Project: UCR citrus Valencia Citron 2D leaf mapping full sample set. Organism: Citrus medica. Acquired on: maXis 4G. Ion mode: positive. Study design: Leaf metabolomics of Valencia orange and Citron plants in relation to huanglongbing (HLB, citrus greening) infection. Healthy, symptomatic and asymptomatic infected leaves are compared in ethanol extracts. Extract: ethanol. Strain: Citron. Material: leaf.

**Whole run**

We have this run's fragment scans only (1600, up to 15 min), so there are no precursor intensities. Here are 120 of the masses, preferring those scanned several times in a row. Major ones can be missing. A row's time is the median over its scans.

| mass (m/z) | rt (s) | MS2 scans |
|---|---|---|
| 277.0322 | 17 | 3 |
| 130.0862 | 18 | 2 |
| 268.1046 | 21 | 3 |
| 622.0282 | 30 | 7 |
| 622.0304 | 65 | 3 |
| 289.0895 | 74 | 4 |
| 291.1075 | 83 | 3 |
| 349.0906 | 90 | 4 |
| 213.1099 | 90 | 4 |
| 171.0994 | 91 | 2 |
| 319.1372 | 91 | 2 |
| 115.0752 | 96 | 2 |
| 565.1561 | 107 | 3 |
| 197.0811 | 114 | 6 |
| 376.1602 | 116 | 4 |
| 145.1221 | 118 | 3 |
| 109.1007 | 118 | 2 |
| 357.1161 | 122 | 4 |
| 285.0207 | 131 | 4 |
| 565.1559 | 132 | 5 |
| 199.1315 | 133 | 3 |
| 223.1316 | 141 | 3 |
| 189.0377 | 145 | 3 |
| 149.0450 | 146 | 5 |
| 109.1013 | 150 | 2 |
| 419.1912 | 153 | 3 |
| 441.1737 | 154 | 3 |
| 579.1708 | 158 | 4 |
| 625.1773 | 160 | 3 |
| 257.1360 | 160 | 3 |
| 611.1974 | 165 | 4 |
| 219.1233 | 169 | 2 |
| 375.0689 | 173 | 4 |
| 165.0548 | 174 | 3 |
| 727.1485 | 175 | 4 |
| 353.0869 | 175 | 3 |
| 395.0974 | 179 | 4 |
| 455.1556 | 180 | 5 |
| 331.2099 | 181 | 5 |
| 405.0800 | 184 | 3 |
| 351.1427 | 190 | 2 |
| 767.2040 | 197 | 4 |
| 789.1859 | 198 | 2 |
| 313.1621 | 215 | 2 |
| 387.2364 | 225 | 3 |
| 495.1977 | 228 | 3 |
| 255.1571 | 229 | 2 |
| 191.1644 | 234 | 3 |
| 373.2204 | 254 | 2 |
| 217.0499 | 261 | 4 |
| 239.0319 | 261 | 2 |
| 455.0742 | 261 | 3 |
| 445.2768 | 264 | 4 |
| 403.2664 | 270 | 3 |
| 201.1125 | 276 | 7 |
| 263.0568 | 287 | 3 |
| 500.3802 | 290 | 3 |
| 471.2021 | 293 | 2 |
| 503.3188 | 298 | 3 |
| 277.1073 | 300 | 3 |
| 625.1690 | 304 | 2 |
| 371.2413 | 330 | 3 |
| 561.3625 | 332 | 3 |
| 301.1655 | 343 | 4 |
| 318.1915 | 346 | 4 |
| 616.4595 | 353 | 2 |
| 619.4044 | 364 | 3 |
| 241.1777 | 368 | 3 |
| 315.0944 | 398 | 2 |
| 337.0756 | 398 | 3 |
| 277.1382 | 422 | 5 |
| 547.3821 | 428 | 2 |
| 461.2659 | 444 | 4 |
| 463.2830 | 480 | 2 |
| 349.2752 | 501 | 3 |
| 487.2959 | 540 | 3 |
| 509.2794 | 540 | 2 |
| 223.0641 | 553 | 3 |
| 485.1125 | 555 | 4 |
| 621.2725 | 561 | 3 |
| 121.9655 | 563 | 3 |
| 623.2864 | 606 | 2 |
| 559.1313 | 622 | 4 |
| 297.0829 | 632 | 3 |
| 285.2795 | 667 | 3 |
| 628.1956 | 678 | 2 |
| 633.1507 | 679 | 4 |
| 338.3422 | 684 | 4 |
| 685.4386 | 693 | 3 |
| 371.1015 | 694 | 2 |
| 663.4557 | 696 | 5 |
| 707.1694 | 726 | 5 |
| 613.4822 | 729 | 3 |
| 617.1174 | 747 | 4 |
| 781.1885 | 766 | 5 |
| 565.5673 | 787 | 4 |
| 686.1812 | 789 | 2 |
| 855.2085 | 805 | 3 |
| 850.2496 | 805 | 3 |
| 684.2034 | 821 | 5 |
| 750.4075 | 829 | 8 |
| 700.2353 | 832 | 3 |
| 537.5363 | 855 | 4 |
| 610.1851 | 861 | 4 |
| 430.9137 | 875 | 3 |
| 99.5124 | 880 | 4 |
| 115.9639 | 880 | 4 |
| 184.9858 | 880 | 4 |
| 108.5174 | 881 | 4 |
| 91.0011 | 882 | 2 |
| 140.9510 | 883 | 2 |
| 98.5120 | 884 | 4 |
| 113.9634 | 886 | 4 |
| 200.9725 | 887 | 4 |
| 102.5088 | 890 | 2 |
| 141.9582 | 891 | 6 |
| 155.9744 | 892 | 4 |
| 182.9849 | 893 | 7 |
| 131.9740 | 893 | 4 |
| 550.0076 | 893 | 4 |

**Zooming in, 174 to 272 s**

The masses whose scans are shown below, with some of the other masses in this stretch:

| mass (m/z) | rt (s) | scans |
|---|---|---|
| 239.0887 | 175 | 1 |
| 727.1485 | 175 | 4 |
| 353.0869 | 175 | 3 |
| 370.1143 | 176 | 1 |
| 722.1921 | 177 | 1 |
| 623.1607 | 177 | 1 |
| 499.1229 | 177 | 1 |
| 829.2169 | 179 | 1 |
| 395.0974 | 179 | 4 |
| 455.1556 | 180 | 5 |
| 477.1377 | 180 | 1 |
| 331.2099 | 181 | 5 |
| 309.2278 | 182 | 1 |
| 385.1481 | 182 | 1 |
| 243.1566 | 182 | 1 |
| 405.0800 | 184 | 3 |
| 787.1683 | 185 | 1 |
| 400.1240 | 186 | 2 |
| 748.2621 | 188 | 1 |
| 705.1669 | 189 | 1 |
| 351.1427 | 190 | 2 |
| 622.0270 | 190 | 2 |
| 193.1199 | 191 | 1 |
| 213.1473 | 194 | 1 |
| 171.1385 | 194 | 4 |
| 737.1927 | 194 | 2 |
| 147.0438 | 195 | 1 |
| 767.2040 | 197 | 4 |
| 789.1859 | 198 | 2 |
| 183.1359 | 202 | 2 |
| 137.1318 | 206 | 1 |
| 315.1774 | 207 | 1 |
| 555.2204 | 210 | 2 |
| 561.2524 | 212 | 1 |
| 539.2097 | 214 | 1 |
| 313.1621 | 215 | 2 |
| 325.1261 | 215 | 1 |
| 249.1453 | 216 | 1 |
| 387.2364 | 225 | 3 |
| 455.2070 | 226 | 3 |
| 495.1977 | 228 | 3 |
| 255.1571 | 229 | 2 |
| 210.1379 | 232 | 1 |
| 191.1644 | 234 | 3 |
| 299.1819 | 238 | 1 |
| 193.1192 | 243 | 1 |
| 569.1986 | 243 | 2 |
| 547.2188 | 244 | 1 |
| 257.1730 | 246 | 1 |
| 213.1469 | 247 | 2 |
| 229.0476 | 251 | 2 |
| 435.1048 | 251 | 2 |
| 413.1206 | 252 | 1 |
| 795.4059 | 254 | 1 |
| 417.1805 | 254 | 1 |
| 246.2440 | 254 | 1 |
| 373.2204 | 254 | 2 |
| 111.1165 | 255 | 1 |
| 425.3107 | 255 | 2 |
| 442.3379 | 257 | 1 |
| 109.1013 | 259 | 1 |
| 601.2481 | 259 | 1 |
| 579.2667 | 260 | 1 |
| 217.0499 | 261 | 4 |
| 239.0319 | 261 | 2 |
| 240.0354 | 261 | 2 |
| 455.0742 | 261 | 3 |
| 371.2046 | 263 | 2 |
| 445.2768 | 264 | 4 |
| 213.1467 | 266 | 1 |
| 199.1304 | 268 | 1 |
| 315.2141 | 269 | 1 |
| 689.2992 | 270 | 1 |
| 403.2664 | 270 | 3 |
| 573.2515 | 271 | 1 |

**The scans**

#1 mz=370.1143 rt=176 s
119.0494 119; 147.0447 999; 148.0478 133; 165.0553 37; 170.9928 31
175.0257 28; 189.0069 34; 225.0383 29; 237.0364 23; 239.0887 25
Likely formula C16H16O9 ([M+NH4]+, ion C16H20NO9+).
Structure candidates for C16H16O9 [M+NH4]+, most likely first: COC(=O)CC(C(=O)O)C(OC(=O)C=Cc1ccc(O)cc1)C(=O)O (0.13); COC(=O)C(CC(=O)O)C(OC(=O)C=Cc1ccc(O)cc1)C(=O)O (in silico) (0.05); other (0.82)

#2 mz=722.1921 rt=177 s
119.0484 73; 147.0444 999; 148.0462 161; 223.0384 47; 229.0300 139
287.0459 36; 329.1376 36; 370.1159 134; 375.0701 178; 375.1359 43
Elutes with scan 1, and together they fit one molecule, C16H16O9, as [M+NH4]+ there and [2M+NH4]+ here. So this ion is probably C32H36NO18+.

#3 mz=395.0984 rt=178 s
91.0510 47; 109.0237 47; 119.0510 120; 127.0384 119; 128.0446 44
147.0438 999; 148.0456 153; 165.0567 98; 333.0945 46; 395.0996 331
Tentative composition C18H19O10+. May be an in-source fragment.

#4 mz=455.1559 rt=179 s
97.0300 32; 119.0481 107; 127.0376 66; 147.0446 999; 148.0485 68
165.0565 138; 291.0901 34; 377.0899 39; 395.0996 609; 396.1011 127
Tentative composition C21H27O11+. This scan alone may not settle the call.

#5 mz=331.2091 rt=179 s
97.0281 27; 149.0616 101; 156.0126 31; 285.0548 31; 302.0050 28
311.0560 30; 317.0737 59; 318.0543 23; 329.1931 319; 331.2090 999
The ion is C15H32NaO6+. Another ion of the same compound would help confirm this.

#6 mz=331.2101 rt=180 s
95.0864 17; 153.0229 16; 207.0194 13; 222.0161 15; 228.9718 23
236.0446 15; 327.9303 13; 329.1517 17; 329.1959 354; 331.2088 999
The ion is C15H32NaO6+. Another ion of the same compound would help confirm this.

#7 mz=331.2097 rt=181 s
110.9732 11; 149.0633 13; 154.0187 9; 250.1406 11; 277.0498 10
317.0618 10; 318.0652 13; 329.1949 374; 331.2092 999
The ion is C15H32NaO6+. Another ion of the same compound would help confirm this.

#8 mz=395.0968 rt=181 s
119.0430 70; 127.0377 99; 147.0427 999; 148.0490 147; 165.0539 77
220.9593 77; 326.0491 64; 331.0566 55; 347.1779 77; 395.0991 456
Likely formula C18H20O11 ([M+H-H2O]+, ion C18H19O10+). This scan alone may not settle the call.

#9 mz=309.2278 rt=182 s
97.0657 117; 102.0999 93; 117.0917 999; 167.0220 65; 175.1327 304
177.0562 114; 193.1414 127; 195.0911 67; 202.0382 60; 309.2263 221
Likely formula C15H32O6 ([M+H]+, ion C15H33O6+).
Structure candidates for C15H32O6 [M+H]+, most likely first: PPG (5), CC(O)COC(C)COC(C)COC(C)COC(C)CO (0.19); OCCCOCCCOCCCOCCCOCCCO (0.10); CC(O)COCC(C)OC(C)COCC(C)OC(C)CO (0.08); CC(O)COC(C)COCC(C)OCC(C)OCC(C)O (0.05); CC(O)COCC(C)OCC(C)OCC(C)OCC(C)O (in silico) (0.03); other (0.55)

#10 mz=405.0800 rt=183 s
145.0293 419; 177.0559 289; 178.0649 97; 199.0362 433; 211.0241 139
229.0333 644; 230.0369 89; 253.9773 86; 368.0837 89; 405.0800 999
Tentative composition C17H18NaO10+.
Structure candidates for C17H18O10 [M+Na]+, most likely first: COC(=O)C(O)C1OC(=O)C(O)C1OC(=O)C=Cc1ccc(O)c(OC)c1 (0.11); COC(=O)C(CC(=O)O)C(OC(=O)C=Cc1ccc(O)c(OC)c1)C(=O)O (in silico) (0.05); other (0.84)

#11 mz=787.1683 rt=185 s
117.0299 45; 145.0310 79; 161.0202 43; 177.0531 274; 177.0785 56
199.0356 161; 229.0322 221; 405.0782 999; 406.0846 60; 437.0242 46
Likely formula C17H18O10 ([2M+Na]+, ion C34H36NaO20+). Another ion of the same compound would help confirm this.

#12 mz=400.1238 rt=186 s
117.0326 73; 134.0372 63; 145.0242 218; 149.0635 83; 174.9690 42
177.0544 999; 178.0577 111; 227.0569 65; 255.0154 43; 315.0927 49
Elutes with scan 11, and together they fit one molecule, C17H18O10, as [2M+Na]+ there and [M+NH4]+ here. That would make the ion C17H22NO10+.

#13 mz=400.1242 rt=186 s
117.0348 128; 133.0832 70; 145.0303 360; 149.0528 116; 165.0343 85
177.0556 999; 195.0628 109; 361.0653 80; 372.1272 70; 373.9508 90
Elutes with scan 11, and the two masses fit one molecule, C17H18O10, as [2M+Na]+ there and [M+NH4]+ here. The ion is then C17H22NO10+.

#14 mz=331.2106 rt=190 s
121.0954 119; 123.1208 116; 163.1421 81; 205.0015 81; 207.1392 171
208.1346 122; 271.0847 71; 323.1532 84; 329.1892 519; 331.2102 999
Elutes with scan 9, and the two masses fit one molecule, C15H32O6, as [M+H]+ there and [M+Na]+ here. So this ion is probably C15H32NaO6+.

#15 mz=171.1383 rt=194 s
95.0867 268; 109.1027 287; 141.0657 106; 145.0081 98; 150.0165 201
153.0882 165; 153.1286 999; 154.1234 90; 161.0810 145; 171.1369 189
The ion is C10H19O2+. This scan alone may not settle the call.

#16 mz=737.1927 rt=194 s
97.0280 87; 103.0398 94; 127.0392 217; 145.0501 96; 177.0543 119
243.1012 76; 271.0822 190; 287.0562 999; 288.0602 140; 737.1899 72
Likely formula C33H36O19 ([M+H]+, ion C33H37O19+).

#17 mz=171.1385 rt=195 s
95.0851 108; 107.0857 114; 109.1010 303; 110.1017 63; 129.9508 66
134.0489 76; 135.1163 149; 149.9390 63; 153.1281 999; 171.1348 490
Precursor loses H2O to 153.1281, 2 H2O to 135.1163. Tentatively delta-Decalactone, CCCCCC1CCCC(=O)O1 or a related isomer (C10H18O2, [M+H]+). This scan alone may not settle the call.
Structure candidates for C10H18O2 [M+H]+, most likely first: delta-Decalactone, CCCCCC1CCCC(=O)O1 (0.35); gamma-Decalactone, CCCCCCC1CCC(=O)O1 (0.05); other (0.60)

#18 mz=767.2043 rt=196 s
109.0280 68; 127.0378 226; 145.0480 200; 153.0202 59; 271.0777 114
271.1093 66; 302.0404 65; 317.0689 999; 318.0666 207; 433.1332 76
Likely formula C34H38O20 ([M+H]+, ion C34H39O20+).
Structure candidates for C34H38O20 [M+H]+, most likely first: COc1cc(-c2oc3cc(O)cc(O)c3c(=O)c2OC2OC(COC(=O)CC(C)(O)CC(=O)O)C(O)C(O)C2OC2OC(C)C(=O)C(O)C2O)ccc1O (in silico) (0.11); other (0.89)

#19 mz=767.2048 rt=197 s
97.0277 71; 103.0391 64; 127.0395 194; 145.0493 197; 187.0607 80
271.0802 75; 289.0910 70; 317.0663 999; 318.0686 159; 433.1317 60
Likely formula C34H38O20 ([M+H]+, ion C34H39O20+).
Structure candidates for C34H38O20 [M+H]+, most likely first: COc1cc(-c2oc3cc(O)cc(O)c3c(=O)c2OC2OC(COC(=O)CC(C)(O)CC(=O)O)C(O)C(O)C2OC2OC(C)C(=O)C(O)C2O)ccc1O (in silico) (0.11); other (0.89)

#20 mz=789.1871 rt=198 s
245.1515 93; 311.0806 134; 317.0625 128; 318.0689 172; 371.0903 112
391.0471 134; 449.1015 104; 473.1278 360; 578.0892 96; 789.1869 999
Appears at about the same time as scan 18, and the two masses fit one molecule, C34H38O20, as [M+H]+ there and [M+Na]+ here. So this ion is probably C34H38NaO20+.

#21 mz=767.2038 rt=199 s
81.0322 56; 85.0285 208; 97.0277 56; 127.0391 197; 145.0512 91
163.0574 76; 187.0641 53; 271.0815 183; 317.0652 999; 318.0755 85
Likely formula C34H38O20 ([M+H]+, ion C34H39O20+).
Structure candidates for C34H38O20 [M+H]+, most likely first: COc1cc(-c2oc3cc(O)cc(O)c3c(=O)c2OC2OC(COC(=O)CC(C)(O)CC(=O)O)C(O)C(O)C2OC2OC(C)C(=O)C(O)C2O)ccc1O (in silico) (0.11); other (0.89)

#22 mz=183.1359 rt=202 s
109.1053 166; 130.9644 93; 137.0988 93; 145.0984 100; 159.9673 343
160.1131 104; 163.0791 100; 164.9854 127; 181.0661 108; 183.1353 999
Not annotated.

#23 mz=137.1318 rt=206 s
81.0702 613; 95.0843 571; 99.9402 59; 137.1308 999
The ion is C10H17+.

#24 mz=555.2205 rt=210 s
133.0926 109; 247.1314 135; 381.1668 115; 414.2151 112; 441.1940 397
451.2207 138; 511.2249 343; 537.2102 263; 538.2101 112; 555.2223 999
Precursor loses H2O to 537.2102. Tentative composition C28H36NaO10+.

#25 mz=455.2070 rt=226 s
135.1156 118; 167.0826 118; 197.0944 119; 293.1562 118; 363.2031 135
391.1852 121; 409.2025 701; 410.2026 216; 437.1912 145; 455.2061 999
Precursor loses CH2O2 to 409.2025, C6H10O5 to 293.1562. Tentative composition C26H31O7+. This scan alone may not settle the call.

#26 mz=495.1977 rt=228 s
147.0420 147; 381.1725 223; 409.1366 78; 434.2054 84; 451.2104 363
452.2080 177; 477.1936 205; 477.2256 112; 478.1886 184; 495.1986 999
Tentative composition C26H32NaO8+.

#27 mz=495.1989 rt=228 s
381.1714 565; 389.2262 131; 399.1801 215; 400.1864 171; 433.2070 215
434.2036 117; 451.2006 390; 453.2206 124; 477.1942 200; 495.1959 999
Tentative composition C26H32NaO8+. This scan alone may not settle the call.

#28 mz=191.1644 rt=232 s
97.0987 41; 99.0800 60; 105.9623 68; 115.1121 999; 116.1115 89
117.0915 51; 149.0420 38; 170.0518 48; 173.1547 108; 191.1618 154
Likely formula C10H22O3 ([M+H]+, ion C10H23O3+). Class: Organooxygen compounds. This scan alone may not settle the call.
Structure candidates for C10H22O3 [M+H]+, most likely first: 1-(1-butoxypropan-2-yloxy)propan-2-ol, CCCCOCC(C)OCC(C)O (0.13); other (0.87)

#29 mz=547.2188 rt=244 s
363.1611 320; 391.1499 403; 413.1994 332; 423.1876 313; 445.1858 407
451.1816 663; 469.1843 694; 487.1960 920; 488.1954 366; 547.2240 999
Precursor loses C2H4O2 to 487.1960.

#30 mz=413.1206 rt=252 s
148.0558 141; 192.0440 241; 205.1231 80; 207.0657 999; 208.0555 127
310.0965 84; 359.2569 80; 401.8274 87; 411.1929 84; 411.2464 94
Tentative composition C22H21O8+. Another ion of the same compound would help confirm this.

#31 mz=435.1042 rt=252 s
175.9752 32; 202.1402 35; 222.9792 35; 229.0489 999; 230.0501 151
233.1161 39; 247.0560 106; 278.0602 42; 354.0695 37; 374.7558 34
The ion is C22H20NaO8+. This scan alone may not settle the call.

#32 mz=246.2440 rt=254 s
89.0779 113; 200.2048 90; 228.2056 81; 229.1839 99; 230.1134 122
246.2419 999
Tentative composition C14H32NO2+.

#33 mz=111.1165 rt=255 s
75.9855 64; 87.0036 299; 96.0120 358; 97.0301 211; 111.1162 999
Tentative composition C8H15+.

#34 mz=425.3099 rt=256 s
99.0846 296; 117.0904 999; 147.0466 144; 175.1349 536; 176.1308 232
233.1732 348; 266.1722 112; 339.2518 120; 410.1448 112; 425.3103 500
[M+H]+ of C21H44O8, probably PPG (7), CC(O)COC(C)COC(C)COC(C)COC(C)COC(C)COC(C)CO.
Structure candidates for C21H44O8 [M+H]+, most likely first: PPG (7), CC(O)COC(C)COC(C)COC(C)COC(C)COC(C)COC(C)CO (0.83); CC(O)COCC(C)OCC(C)OCC(C)OCC(C)OCC(C)OCC(C)O (0.06); other (0.11)

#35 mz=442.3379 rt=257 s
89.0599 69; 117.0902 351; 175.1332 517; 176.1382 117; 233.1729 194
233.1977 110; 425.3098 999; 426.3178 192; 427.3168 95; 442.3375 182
Elutes with scan 34, and the two masses fit one molecule, C21H44O8, as [M+H]+ there and [M+NH4]+ here. Precursor loses NH3 to 425.3098. Tentatively PPG (7), CC(O)COC(C)COC(C)COC(C)COC(C)COC(C)COC(C)CO or a related isomer (C21H44O8, [M+NH4]+).
Structure candidates for C21H44O8 [M+NH4]+, most likely first: PPG (7), CC(O)COC(C)COC(C)COC(C)COC(C)COC(C)COC(C)CO (0.22); OCCCOCCCOCCCOCCCOCCCOCCCOCCCO (0.10); CC(O)COCC(C)OCC(C)OCC(C)OCC(C)OCC(C)OCC(C)O (0.05); other (0.63)

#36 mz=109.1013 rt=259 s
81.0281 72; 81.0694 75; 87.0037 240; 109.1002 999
Precursor loses C2H4 to 81.0694. Tentative composition C8H13+.

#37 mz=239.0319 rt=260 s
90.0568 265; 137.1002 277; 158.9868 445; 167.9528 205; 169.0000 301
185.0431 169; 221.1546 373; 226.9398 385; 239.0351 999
Tentative composition C12H8NaO4+. Another ion of the same compound would help confirm this.

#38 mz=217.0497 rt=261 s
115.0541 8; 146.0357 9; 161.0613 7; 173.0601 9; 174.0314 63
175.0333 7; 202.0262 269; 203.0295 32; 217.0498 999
Putatively Bergapten (C12H8O4, [M+H]+): COc1c2ccoc2cc2oc(=O)ccc12 A positional isomer or stereoisomer could give the same spectrum.

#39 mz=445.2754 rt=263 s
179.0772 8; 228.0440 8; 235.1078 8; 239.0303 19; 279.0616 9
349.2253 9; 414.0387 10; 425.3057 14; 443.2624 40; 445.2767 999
Tentative composition C21H42NaO8+. Another ion of the same compound would help confirm this.

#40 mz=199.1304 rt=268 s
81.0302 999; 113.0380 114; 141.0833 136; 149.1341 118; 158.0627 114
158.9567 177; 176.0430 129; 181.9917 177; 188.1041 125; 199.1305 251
Unknown.

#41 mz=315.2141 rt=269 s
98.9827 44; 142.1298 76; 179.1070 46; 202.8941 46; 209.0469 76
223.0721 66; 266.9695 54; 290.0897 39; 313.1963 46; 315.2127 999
Tentative composition C15H32NaO5+. Another ion of the same compound would help confirm this.

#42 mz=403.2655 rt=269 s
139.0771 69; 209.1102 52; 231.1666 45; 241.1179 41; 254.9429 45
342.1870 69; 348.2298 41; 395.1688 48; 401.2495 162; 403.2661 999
Tentative composition C19H40NaO7+. Another ion of the same compound would help confirm this.

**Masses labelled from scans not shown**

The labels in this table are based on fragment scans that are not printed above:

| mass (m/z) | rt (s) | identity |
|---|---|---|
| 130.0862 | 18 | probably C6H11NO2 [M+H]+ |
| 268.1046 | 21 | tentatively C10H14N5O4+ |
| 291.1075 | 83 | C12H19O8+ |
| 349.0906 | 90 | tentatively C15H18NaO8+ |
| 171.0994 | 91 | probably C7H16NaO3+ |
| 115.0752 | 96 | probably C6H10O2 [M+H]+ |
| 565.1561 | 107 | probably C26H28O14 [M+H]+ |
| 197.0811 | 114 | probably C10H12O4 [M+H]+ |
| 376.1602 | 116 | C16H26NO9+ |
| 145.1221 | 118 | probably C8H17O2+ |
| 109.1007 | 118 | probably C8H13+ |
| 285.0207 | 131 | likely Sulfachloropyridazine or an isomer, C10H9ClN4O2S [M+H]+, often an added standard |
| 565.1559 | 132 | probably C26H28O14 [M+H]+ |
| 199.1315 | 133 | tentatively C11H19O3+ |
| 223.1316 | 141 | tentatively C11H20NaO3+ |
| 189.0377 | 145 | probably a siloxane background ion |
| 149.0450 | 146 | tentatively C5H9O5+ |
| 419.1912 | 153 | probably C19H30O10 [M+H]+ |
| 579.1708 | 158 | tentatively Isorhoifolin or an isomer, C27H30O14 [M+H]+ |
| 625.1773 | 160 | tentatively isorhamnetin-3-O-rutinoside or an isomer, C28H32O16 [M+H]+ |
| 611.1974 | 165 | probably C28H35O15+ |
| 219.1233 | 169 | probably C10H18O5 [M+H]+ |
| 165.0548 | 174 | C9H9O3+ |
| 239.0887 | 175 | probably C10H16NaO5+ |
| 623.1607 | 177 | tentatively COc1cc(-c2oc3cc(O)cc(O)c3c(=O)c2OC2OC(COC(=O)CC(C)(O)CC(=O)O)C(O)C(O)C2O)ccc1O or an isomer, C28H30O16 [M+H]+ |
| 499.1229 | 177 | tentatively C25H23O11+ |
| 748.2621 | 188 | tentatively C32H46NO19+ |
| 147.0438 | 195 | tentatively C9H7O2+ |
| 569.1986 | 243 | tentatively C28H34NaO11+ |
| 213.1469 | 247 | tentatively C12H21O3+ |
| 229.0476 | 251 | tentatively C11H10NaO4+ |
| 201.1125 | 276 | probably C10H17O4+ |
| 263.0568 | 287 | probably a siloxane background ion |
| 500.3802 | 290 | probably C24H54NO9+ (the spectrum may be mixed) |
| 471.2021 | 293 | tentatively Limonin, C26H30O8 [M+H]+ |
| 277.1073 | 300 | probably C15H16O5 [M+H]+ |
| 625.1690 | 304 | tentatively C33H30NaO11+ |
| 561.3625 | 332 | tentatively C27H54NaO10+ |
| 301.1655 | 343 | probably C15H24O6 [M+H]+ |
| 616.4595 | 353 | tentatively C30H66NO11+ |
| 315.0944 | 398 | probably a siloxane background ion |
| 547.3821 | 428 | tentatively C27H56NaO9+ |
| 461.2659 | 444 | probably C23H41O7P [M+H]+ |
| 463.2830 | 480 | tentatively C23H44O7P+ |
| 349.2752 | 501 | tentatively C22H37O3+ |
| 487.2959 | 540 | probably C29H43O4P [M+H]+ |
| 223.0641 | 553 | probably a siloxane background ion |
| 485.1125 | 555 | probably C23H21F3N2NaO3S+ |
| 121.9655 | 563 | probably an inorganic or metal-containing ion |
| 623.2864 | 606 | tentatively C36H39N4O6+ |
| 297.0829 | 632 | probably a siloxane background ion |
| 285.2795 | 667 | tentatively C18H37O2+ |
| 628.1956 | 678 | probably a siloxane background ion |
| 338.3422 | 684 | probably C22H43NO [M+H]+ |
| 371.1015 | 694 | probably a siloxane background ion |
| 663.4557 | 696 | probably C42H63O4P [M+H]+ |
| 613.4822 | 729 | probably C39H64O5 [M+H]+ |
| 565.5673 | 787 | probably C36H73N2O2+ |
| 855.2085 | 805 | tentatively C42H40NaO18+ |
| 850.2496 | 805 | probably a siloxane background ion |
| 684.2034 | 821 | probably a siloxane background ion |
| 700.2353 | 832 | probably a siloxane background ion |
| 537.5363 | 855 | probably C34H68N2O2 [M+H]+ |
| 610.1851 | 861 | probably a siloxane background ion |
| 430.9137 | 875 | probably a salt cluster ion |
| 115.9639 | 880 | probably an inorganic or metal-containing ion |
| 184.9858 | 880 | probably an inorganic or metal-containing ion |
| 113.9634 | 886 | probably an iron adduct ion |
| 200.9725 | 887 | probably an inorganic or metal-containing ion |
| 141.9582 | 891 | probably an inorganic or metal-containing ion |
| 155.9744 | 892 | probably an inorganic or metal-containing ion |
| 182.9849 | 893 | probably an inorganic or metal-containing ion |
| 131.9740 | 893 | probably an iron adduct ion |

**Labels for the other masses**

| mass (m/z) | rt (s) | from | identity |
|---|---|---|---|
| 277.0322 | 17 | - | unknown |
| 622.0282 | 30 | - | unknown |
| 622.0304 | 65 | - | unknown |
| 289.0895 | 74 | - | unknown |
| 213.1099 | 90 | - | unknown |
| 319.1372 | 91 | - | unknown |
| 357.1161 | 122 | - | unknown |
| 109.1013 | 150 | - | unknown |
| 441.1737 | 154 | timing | probably [M+Na]+ of the molecule that gives 419.1912 (C19H30O10) |
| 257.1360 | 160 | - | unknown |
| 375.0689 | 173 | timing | probably [M+Na]+ of the molecule that gives 370.1143 (C16H16O9) |
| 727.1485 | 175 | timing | probably [2M+Na]+ of the molecule that gives 370.1143 (C16H16O9) |
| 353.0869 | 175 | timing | probably [M+H]+ of the molecule that gives 370.1143 (C16H16O9) |
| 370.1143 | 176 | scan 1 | probably C16H16O9 [M+NH4]+ |
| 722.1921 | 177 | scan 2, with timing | probably [2M+NH4]+ of the molecule that gives 370.1143 (C16H16O9) |
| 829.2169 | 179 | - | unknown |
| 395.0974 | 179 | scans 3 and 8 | probably C18H20O11 [M+H-H2O]+ |
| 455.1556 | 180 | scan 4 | tentatively C21H27O11+ |
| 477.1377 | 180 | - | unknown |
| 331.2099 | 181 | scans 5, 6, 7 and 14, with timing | probably [M+Na]+ of the molecule that gives 309.2278 (C15H32O6) |
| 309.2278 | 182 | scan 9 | probably C15H32O6 [M+H]+ |
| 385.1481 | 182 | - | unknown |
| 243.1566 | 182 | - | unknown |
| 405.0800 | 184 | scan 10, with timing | probably [M+Na]+ of the molecule that gives 400.1240 (C17H18O10) |
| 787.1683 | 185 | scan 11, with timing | probably [2M+Na]+ of the molecule that gives 400.1240 (C17H18O10) |
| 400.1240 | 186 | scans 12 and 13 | probably C17H18O10 [M+NH4]+ |
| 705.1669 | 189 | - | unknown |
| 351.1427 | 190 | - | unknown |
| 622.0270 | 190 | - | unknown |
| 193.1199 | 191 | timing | probably [M+Na]+ of the molecule that gives 171.1385 (tentatively delta-Decalactone or an isomer) |
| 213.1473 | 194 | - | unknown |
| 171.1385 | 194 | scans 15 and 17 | tentatively delta-Decalactone or an isomer, C10H18O2 [M+H]+ |
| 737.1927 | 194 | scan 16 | probably C33H36O19 [M+H]+ |
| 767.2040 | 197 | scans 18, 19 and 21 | probably C34H38O20 [M+H]+ |
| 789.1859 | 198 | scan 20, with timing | probably [M+Na]+ of the molecule that gives 767.2040 (C34H38O20) |
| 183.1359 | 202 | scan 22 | unknown |
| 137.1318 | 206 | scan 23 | C10H17+ |
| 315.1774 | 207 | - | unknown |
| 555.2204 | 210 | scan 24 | tentatively C28H36NaO10+ |
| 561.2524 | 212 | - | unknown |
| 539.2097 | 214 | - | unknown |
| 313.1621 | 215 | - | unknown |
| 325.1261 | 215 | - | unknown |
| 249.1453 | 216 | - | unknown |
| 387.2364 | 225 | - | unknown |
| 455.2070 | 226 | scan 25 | tentatively C26H31O7+ |
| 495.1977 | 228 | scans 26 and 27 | tentatively C26H32NaO8+ |
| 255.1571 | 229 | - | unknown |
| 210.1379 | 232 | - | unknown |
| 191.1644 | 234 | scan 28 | probably C10H22O3 [M+H]+ |
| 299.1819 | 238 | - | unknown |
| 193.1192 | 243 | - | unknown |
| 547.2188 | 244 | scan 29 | unknown |
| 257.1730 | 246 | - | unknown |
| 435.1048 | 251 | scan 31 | probably C22H20NaO8+ |
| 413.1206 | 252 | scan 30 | tentatively C22H21O8+ |
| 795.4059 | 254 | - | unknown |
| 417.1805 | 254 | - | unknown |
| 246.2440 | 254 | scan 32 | tentatively C14H32NO2+ |
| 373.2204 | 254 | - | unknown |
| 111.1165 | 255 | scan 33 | tentatively C8H15+ |
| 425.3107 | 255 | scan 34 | likely PPG (7), C21H44O8 [M+H]+, usually a lab contaminant |
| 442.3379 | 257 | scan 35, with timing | probably [M+NH4]+ of the molecule that gives 425.3107 (likely PPG (7)), usually a lab contaminant |
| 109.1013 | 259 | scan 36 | tentatively C8H13+ |
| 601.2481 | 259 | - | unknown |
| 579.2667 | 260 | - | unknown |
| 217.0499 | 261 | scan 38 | putatively Bergapten, C12H8O4 [M+H]+ |
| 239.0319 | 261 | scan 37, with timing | probably [M+Na]+ of the molecule that gives 217.0499 (putatively Bergapten) |
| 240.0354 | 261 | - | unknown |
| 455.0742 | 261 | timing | probably [2M+Na]+ of the molecule that gives 217.0499 (putatively Bergapten) |
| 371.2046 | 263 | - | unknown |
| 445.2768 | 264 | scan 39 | tentatively C21H42NaO8+ |
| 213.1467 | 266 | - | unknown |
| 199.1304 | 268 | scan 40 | unknown |
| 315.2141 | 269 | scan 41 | tentatively C15H32NaO5+ |
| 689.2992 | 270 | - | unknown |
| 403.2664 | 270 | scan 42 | tentatively C19H40NaO7+ |
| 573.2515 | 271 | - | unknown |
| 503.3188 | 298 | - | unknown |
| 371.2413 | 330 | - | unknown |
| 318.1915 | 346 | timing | probably [M+NH4]+ of the molecule that gives 301.1655 (C15H24O6) |
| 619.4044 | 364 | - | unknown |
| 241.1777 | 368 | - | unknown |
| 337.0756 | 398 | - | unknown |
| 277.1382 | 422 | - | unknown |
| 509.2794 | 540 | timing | probably [M+Na]+ of the molecule that gives 487.2959 (C29H43O4P) |
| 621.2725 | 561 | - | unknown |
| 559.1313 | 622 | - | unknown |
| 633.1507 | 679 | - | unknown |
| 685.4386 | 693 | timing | probably [M+Na]+ of the molecule that gives 663.4557 (C42H63O4P) |
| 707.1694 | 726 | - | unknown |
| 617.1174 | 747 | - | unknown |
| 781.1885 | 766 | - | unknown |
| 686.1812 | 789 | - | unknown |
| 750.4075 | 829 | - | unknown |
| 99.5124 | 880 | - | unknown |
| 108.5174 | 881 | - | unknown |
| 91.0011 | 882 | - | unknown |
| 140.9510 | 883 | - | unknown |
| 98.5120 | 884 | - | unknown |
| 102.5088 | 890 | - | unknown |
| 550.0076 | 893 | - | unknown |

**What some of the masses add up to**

- At 153 s, 2 masses probably come from one molecule, C19H30O10: 419.1912 [M+H]+ and 441.1737 [M+Na]+.
- At 176 s, 5 masses probably come from one molecule, C16H16O9: 370.1143 [M+NH4]+, 353.0869 [M+H]+, 375.0689 [M+Na]+, 727.1485 [2M+Na]+ and 722.1921 [2M+NH4]+.
- At 182 s, 2 masses probably come from one molecule, C15H32O6: 309.2278 [M+H]+ and 331.2099 [M+Na]+.
- At 186 s, 3 masses probably come from one molecule, C17H18O10: 400.1240 [M+NH4]+, 405.0800 [M+Na]+ and 787.1683 [2M+Na]+.
- At 194 s, 2 masses probably come from one molecule, tentatively delta-Decalactone or an isomer (C10H18O2): 171.1385 [M+H]+ and 193.1199 [M+Na]+.
- At 197 s, 2 masses probably come from one molecule, C34H38O20: 767.2040 [M+H]+ and 789.1859 [M+Na]+.
- At 255 s, 2 masses probably come from one molecule, likely PPG (7) (C21H44O8), usually a lab contaminant: 425.3107 [M+H]+ and 442.3379 [M+NH4]+.
- At 261 s, 3 masses probably come from one molecule, putatively Bergapten (C12H8O4): 217.0499 [M+H]+, 239.0319 [M+Na]+ and 455.0742 [2M+Na]+.
- At 343 s, 2 masses probably come from one molecule, C15H24O6: 301.1655 [M+H]+ and 318.1915 [M+NH4]+.
- At 540 s, 2 masses probably come from one molecule, C29H43O4P: 487.2959 [M+H]+ and 509.2794 [M+Na]+.
- At 696 s, 2 masses probably come from one molecule, C42H63O4P: 663.4557 [M+H]+ and 685.4386 [M+Na]+.